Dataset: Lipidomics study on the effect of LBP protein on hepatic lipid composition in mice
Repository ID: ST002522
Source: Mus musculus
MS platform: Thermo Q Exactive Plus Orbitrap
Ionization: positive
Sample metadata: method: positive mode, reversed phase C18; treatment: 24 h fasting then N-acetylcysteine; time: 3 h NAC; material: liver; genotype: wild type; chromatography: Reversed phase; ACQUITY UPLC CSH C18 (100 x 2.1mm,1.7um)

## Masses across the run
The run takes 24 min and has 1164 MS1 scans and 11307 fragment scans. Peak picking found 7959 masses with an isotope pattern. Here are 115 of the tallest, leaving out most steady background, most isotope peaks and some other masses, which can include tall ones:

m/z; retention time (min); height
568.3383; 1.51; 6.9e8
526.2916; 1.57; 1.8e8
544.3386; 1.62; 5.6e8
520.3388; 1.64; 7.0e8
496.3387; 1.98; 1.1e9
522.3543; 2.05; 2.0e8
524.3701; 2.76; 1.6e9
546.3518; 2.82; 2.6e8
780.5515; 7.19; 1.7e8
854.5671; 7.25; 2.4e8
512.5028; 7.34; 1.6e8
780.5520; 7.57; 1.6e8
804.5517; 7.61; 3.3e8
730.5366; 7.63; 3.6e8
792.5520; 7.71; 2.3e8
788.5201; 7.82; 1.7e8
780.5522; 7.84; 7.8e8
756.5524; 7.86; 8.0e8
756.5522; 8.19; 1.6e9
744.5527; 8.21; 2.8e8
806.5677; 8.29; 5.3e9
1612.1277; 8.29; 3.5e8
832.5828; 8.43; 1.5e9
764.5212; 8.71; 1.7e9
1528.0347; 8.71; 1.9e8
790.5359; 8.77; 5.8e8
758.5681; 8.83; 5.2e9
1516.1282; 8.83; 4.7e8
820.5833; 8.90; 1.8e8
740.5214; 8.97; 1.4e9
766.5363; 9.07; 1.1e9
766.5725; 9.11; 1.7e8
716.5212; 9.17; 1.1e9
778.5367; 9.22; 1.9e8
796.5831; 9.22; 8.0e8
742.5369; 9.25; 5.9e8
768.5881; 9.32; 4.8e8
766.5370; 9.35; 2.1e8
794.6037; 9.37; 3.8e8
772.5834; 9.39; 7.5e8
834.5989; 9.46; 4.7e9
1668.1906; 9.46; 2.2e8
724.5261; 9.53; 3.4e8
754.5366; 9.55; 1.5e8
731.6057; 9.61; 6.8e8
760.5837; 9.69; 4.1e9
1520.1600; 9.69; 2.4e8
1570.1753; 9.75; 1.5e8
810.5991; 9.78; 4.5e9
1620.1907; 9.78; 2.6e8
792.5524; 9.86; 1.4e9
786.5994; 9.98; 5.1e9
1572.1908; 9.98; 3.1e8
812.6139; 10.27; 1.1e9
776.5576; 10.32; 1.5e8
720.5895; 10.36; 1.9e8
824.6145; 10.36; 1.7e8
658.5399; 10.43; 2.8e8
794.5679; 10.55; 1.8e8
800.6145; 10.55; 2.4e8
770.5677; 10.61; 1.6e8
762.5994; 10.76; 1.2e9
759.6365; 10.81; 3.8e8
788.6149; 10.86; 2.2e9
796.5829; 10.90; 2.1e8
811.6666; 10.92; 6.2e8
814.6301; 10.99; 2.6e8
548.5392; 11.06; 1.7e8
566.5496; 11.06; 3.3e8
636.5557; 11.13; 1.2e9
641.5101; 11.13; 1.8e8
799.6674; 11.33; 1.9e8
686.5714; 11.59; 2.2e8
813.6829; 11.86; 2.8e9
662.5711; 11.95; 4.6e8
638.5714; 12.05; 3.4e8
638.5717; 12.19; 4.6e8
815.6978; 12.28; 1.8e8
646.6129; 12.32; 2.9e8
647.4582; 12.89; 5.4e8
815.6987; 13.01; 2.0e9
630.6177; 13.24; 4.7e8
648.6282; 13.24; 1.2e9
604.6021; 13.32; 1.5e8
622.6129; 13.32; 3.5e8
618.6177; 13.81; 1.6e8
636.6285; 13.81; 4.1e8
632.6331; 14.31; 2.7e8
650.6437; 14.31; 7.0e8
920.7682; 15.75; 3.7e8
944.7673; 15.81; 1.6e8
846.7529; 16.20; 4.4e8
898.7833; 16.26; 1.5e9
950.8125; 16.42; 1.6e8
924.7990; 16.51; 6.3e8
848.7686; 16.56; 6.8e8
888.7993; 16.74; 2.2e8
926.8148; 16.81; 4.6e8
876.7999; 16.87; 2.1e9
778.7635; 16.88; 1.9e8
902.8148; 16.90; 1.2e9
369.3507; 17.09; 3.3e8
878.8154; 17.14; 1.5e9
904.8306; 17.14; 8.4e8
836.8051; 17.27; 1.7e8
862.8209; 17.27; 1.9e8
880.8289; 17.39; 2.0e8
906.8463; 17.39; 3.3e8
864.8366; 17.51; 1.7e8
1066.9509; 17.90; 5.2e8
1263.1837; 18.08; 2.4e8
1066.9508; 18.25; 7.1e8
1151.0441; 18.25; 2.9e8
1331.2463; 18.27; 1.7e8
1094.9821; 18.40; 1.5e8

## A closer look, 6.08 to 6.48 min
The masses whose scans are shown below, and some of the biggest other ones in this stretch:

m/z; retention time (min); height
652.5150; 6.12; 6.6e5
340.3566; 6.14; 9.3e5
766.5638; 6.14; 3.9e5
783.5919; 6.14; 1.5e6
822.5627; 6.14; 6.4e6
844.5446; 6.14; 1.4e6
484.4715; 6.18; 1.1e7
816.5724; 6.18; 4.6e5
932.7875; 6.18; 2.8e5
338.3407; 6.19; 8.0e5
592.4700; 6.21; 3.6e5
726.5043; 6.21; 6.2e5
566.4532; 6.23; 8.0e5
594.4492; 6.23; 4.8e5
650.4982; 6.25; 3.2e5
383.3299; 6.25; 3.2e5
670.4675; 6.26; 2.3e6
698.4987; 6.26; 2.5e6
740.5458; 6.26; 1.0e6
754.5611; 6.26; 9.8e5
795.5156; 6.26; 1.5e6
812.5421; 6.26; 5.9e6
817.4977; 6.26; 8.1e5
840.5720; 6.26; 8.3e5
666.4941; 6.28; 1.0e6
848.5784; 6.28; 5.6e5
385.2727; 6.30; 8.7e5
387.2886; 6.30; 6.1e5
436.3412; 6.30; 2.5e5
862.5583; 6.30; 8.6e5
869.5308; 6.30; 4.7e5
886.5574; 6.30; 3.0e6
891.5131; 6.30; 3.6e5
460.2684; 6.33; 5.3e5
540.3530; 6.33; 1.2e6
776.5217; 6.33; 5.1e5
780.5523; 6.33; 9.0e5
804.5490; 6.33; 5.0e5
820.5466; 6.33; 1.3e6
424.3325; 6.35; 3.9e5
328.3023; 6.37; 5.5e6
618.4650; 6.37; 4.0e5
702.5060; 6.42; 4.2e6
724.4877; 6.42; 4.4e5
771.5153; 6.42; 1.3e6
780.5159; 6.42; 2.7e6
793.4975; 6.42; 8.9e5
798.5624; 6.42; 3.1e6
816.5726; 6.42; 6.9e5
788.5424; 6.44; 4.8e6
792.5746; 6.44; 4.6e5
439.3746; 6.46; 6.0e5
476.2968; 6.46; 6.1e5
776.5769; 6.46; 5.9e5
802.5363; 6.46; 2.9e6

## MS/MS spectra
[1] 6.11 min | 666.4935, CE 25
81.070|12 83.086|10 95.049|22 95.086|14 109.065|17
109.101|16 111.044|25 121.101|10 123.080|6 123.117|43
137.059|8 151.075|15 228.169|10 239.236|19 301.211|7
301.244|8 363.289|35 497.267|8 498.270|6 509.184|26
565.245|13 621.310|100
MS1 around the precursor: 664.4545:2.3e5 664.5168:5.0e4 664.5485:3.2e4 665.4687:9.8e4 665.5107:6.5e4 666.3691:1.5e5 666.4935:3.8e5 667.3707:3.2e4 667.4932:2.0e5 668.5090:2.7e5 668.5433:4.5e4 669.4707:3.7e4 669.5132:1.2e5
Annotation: By mass alone: 123.117 C9H15+, 121.101 C9H13+, 111.044 C6H7O2+, 109.101 C8H13+, 95.086 C7H11+, 95.049 C6H7O+, 83.086 C6H11+, 81.070 C6H9+. No confident formula. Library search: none.

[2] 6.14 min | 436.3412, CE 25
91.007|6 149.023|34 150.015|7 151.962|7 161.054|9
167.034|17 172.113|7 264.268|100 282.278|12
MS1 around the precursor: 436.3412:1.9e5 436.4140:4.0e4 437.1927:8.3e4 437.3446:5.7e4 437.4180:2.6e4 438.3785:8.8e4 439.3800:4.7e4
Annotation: Tentative composition C26H46NO4+. This scan alone may not settle the call.
Annotated peaks: 264.268 C18H34N+; 172.113 C12H14N+; 167.034 C8H7O4+; 149.023 C8H5O3+

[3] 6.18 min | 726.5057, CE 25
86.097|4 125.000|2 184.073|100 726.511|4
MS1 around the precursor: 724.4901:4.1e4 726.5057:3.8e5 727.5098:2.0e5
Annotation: C40H73NO8P+; most likely C40H72NO8P as [M+H]+. No structure assigned.
Annotated peaks: 726.511 C40H73NO8P+ precursor; 184.073 C5H15NO4P+

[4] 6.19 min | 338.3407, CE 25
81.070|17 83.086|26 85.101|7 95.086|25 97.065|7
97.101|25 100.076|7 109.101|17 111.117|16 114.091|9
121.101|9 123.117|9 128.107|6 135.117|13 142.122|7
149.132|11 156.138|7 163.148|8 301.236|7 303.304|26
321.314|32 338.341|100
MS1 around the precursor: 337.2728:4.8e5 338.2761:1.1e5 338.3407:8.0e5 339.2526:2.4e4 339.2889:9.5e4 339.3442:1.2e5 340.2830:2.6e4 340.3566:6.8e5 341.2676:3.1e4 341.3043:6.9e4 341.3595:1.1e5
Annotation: Composition C22H44NO+; not identified further.
Annotated peaks: 338.341 C22H44NO+ precursor; 303.304 C22H39+ loss of H2O + NH3; 163.148 C12H19+; 156.138 C9H18NO+; 149.132 C11H17+; 142.122 C8H16NO+; 135.117 C10H15+; 128.107 C7H14NO+; 123.117 C9H15+; 121.101 C9H13+; 114.091 C6H12NO+; 111.117 C8H15+; 109.101 C8H13+; 100.076 C5H10NO+; 97.101 C7H13+; 97.065 C6H9O+; 95.086 C7H11+; 85.101 C6H13+; 83.086 C6H11+; 81.070 C6H9+

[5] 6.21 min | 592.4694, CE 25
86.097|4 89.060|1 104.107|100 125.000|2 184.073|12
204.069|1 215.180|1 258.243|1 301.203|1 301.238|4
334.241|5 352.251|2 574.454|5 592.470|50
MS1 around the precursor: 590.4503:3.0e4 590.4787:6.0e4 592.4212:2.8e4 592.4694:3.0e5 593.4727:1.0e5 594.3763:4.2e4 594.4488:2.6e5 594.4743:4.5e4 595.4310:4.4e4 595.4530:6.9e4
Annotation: Lipid LPC O-24:1 (C32H66NO6P, [M+H]+); chains and positions are not fixed.
Annotated peaks: 592.470 C32H67NO6P+ precursor; 184.073 C5H15NO4P+; 104.107 C5H14NO+

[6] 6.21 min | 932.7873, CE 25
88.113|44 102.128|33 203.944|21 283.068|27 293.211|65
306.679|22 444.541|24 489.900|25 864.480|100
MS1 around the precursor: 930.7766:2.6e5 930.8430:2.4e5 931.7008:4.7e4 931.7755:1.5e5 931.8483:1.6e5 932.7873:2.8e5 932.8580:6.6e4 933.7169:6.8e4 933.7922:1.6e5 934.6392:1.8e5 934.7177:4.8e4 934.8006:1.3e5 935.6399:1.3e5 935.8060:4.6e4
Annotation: By mass alone: 102.128 C6H16N+, 88.113 C5H14N+. No confident formula. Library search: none.

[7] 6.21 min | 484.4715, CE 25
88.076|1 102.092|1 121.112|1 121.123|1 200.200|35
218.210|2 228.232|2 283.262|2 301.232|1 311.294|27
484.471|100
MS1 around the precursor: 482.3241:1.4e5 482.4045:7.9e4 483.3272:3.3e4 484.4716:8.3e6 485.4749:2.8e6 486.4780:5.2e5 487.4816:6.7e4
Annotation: Tentative composition C30H62NO3+. This scan alone may not settle the call.
Annotated peaks: 484.471 C30H62NO3+ precursor; 228.232 C14H30NO+; 200.200 C12H26NO+

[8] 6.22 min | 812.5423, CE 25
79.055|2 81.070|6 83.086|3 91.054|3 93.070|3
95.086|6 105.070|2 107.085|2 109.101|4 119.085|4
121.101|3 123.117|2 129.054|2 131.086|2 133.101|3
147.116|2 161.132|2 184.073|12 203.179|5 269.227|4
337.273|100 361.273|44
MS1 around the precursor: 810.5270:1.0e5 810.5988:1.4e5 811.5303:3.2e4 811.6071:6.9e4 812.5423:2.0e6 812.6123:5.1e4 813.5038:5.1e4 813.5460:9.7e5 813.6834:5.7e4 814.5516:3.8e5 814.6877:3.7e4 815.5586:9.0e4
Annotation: Composition C44H79NO10P+; not identified further.

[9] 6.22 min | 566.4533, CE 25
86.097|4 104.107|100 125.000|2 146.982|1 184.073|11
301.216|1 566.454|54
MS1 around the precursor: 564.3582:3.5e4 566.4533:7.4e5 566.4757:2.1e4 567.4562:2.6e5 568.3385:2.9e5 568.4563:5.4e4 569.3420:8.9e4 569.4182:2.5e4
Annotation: Composition C30H65NO6P+; not identified further. Likely class: Glycerophospholipids.
Annotated peaks: 566.454 C30H65NO6P+ precursor; 184.073 C5H15NO4P+; 104.107 C5H14NO+; 86.097 C5H12N+

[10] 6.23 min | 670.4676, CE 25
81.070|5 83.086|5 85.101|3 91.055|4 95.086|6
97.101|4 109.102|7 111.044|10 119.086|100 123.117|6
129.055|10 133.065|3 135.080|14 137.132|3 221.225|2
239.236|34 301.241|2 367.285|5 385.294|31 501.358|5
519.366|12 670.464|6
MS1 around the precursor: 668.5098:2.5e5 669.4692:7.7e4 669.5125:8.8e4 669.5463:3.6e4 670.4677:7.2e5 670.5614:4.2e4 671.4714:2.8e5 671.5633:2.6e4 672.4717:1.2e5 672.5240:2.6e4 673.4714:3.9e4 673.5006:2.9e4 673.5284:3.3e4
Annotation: C40H64NO7+; most likely C40H60O7 as [M+NH4]+. No structure assigned.
Annotated peaks: 670.464 C40H64NO7+ precursor; 501.358 C31H49O5+; 385.294 C22H41O5+; 367.285 C22H39O4+; 239.236 C16H31O+; 135.080 C9H11O+; 129.055 C6H9O3+; 123.117 C9H15+; 119.086 C9H11+; 111.044 C6H7O2+; 109.102 C8H13+; 95.086 C7H11+; 83.086 C6H11+; 81.070 C6H9+

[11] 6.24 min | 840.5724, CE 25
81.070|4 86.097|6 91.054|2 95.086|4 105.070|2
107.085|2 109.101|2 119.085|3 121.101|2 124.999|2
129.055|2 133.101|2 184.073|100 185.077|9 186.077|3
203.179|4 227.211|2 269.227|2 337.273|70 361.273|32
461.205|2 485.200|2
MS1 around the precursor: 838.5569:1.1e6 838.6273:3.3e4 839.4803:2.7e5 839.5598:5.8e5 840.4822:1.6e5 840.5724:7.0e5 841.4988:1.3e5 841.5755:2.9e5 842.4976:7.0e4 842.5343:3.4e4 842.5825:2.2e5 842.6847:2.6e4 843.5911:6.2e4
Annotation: C46H83NO10P+; most likely C46H82NO10P as [M+H]+. No structure assigned.
Annotated peaks: 337.273 C21H37O3+; 184.073 C5H15NO4P+; 95.086 C7H11+; 86.097 C5H12N+

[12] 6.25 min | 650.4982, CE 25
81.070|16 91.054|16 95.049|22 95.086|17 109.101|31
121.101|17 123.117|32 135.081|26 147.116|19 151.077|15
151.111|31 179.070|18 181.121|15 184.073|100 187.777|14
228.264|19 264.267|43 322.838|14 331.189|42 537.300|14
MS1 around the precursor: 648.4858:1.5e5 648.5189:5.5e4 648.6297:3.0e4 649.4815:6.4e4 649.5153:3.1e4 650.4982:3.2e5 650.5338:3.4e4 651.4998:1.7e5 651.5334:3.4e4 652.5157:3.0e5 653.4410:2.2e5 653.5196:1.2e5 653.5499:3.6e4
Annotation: By mass alone: 135.081 C9H11O+, 123.117 C9H15+, 121.101 C9H13+, 109.101 C8H13+, 95.086 C7H11+, 91.054 C7H7+, 81.070 C6H9+. Possible markers: 91.054 (benzyl or tropylium). No confident formula. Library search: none.

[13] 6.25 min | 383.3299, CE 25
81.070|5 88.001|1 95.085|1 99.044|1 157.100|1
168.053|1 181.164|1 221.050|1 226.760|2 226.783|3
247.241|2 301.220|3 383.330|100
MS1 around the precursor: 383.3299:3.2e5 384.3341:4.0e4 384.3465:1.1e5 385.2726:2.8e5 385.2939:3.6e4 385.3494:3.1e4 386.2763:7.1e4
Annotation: Composition C27H43O+; not identified further. This scan alone may not settle the call.

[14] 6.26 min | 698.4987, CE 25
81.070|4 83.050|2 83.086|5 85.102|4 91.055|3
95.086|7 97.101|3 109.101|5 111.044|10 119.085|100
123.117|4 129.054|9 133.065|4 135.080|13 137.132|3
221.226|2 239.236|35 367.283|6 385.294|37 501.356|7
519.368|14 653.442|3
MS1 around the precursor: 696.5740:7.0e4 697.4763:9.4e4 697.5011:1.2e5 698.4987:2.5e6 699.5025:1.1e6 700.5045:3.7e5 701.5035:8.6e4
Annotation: By mass alone: 119.085 C9H11+, 109.101 C8H13+, 95.086 C7H11+, 83.086 C6H11+. No confident formula. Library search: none.

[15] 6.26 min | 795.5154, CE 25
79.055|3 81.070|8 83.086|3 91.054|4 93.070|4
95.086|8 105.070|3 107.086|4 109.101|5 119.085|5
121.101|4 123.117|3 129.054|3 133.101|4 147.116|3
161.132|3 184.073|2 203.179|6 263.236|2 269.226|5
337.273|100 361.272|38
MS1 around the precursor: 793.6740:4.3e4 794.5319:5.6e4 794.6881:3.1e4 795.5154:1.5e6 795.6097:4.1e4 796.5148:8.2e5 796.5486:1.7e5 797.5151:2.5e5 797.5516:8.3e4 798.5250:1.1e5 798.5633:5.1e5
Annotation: Composition C44H76O10P+; not identified further.

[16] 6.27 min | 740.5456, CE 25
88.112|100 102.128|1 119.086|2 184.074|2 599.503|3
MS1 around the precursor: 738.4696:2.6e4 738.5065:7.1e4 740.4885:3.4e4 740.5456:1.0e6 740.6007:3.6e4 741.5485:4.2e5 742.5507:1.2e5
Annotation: By mass alone: 88.112 C5H14N+. Ranked ion formulas (unconfirmed): C45H74NO7+, score 0.76; C38H79NO10P+, score 0.10. If right, neutral C45H73NO7, [M+H]+. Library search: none.

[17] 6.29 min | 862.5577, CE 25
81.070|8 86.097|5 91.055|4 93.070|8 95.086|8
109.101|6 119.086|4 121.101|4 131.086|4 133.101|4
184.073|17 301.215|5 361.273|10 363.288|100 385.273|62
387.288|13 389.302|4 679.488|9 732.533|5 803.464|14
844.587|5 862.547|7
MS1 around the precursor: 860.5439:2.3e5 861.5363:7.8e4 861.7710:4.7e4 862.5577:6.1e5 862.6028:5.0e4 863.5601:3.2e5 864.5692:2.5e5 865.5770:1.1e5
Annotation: C48H81NO10P+; most likely C48H80NO10P as [M+H]+. No structure assigned. Likely class: Glycerophospholipids.
Annotated peaks: 732.533 C43H75NO6P+; 679.488 C43H68O4P+; 387.288 C25H39O3+; 385.273 C18H42O6P+; 363.288 C23H39O3+; 361.273 C23H37O3+; 184.073 C5H15NO4P+; 133.101 C10H13+; 131.086 C10H11+; 121.101 C9H13+; 119.086 C9H11+; 109.101 C8H13+; 95.086 C7H11+; 93.070 C7H9+; 91.055 C7H7+; 86.097 C5H12N+; 81.070 C6H9+

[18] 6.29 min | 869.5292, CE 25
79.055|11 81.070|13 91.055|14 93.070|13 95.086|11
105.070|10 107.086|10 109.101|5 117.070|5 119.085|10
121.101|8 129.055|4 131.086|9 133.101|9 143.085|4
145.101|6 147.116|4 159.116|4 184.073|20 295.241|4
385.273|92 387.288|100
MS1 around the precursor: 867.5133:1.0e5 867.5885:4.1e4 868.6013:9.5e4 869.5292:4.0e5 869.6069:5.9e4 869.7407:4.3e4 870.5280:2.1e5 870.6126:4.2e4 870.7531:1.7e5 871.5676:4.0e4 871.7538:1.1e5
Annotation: Tentative composition C50H78O10P+.
Annotated peaks: 387.288 C25H39O3+; 295.241 C15H36O3P+; 145.101 C11H13+; 133.101 C10H13+; 131.086 C10H11+; 129.055 C6H9O3+; 121.101 C9H13+; 119.085 C9H11+; 117.070 C9H9+; 109.101 C8H13+; 107.086 C8H11+; 105.070 C8H9+; 95.086 C7H11+; 93.070 C7H9+; 91.055 C7H7+; 81.070 C6H9+; 79.055 C6H7+

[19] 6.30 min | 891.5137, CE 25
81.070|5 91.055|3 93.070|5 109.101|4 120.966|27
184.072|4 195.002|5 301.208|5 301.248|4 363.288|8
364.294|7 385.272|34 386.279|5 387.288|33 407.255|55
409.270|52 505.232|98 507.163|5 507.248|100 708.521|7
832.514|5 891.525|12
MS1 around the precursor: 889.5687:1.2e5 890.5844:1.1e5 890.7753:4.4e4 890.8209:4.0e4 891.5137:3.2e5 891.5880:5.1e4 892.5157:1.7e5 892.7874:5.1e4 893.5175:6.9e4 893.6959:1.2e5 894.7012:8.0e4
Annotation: Comes out with scan 18, and together they fit one molecule, C50H77O10P, as [M+H]+ there and [M+Na]+ here. That would make the ion C50H77NaO10P+.
Annotated peaks: 891.525 C50H77NaO10P+ precursor; 507.248 C25H41NaO7P+; 505.232 C25H39NaO7P+; 387.288 C23H40NaO3+; 363.288 C21H40NaO3+; 93.070 C7H9+; 81.070 C6H9+

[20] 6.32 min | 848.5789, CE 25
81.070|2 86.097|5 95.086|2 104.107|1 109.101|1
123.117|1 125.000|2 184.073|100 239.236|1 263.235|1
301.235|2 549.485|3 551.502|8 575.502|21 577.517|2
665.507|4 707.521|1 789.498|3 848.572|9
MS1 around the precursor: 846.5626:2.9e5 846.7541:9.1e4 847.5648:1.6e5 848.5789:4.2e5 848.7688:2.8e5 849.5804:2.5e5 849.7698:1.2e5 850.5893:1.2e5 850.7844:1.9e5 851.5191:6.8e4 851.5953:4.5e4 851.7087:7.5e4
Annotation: C48H83NO9P+; most likely C48H82NO9P as [M+H]+. No structure assigned.
Annotated peaks: 848.572 C48H83NO9P+ precursor; 575.502 C37H67O4+; 551.502 C35H67O4+; 184.073 C5H15NO4P+; 86.097 C5H12N+

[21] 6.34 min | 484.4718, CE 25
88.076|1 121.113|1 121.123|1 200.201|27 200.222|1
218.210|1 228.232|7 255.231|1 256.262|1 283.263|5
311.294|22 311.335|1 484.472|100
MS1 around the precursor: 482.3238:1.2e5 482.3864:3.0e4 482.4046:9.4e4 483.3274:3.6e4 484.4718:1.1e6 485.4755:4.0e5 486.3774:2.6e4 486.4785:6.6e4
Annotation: Tentative composition C30H62NO3+. This scan alone may not settle the call.
Annotated peaks: 484.472 C30H62NO3+ precursor; 311.294 C20H39O2+; 283.263 C18H35O2+; 228.232 C14H30NO+; 200.201 C12H26NO+

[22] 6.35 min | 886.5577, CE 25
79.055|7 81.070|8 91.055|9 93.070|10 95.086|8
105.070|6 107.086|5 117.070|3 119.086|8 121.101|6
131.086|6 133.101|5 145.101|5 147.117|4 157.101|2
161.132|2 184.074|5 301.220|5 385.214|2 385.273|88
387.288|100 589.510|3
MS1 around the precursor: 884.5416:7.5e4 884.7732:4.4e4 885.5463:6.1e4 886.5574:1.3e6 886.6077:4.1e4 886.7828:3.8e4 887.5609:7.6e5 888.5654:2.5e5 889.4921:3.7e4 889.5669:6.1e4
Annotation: Appears at about the same time as scan 19, and the two masses fit one molecule, C50H77O10P, as [M+Na]+ there and [M+NH4]+ here. So this ion is probably C50H81NO10P+.
Annotated peaks: 387.288 C25H39O3+; 184.074 C5H15NO4P+; 147.117 C11H15+; 145.101 C11H13+; 133.101 C10H13+; 131.086 C10H11+; 121.101 C9H13+; 119.086 C9H11+; 107.086 C8H11+; 105.070 C8H9+; 95.086 C7H11+; 93.070 C7H9+; 91.055 C7H7+; 81.070 C6H9+; 79.055 C6H7+

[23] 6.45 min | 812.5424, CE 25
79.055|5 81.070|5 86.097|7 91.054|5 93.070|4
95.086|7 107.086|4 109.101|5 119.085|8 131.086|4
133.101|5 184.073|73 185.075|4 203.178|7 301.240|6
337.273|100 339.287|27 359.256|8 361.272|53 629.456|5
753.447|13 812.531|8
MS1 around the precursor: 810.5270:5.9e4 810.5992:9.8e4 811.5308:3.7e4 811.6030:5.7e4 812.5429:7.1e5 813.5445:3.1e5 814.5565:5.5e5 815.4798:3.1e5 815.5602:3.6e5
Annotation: Composition C44H79NO10P+; not identified further.

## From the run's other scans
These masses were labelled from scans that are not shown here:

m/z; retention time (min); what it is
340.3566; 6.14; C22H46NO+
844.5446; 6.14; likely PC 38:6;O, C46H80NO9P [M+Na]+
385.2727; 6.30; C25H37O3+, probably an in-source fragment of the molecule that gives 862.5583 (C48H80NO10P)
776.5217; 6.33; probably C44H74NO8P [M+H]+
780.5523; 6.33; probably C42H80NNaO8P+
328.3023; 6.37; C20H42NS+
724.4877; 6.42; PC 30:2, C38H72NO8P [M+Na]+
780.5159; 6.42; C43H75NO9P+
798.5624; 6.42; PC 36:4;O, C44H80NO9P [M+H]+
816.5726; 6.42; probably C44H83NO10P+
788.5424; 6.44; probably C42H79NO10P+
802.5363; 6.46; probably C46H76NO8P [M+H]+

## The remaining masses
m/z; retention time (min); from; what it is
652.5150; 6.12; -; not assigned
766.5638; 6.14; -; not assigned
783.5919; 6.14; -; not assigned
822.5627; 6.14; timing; probably [M+H]+ of the molecule that gives 844.5446 (likely PC 38:6;O)
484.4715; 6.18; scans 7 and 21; tentatively C30H62NO3+
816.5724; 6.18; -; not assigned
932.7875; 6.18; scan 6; not assigned
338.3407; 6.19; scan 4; C22H44NO+
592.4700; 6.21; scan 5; LPC O-24:1, C32H66NO6P [M+H]+
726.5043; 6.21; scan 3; probably C40H72NO8P [M+H]+
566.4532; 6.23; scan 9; C30H65NO6P+
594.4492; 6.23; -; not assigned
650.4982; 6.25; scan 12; not assigned
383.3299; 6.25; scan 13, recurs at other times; probably C27H43O+ (perhaps background, or a peak's tail)
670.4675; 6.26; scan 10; probably C40H60O7 [M+NH4]+
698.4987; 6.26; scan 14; not assigned
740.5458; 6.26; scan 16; not assigned
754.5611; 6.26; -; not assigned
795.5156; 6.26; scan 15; probably C44H76O10P+
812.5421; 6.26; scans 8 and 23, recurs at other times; probably C44H79NO10P+ (perhaps background, or a peak's tail)
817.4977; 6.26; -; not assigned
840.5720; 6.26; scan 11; probably C46H82NO10P [M+H]+
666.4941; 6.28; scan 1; not assigned
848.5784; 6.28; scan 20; probably C48H82NO9P [M+H]+
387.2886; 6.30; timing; probably an in-source fragment of the molecule that gives 862.5583 (C48H80NO10P)
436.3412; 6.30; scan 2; tentatively C26H46NO4+
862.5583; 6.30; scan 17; probably C48H80NO10P [M+H]+
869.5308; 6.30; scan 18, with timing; probably [M+H]+ of the molecule that gives 891.5131 (C50H77O10P)
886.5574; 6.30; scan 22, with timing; probably [M+NH4]+ of the molecule that gives 891.5131 (C50H77O10P)
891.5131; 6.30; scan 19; probably C50H77O10P [M+Na]+
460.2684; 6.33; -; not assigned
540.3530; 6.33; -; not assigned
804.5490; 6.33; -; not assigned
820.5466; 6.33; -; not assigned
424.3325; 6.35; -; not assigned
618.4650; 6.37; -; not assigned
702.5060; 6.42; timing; probably [M+H]+ of the molecule that gives 724.4877 (PC 30:2)
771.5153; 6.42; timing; probably [M+H]+ of the molecule that gives 788.5424 (C42H75O10P)
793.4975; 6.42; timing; probably [M+Na]+ of the molecule that gives 788.5424 (C42H75O10P)
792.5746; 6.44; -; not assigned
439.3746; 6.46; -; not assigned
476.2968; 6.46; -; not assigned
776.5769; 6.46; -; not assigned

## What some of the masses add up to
- At 6.14 min, 2 masses probably come from one molecule, likely PC 38:6;O (C46H80NO9P): 844.5446 [M+Na]+ and 822.5627 [M+H]+.
- At 6.30 min, 3 masses probably come from one molecule, C48H80NO10P: 862.5583 [M+H]+, 385.2727 fragment and 387.2886 fragment.
- At 6.30 min, 3 masses probably come from one molecule, C50H77O10P: 891.5131 [M+Na]+, 869.5308 [M+H]+ and 886.5574 [M+NH4]+.
- At 6.42 min, 2 masses probably come from one molecule, PC 30:2 (C38H72NO8P): 724.4877 [M+Na]+ and 702.5060 [M+H]+.
- At 6.44 min, 3 masses probably come from one molecule, C42H75O10P: 788.5424 [M+NH4]+, 771.5153 [M+H]+ and 793.4975 [M+Na]+.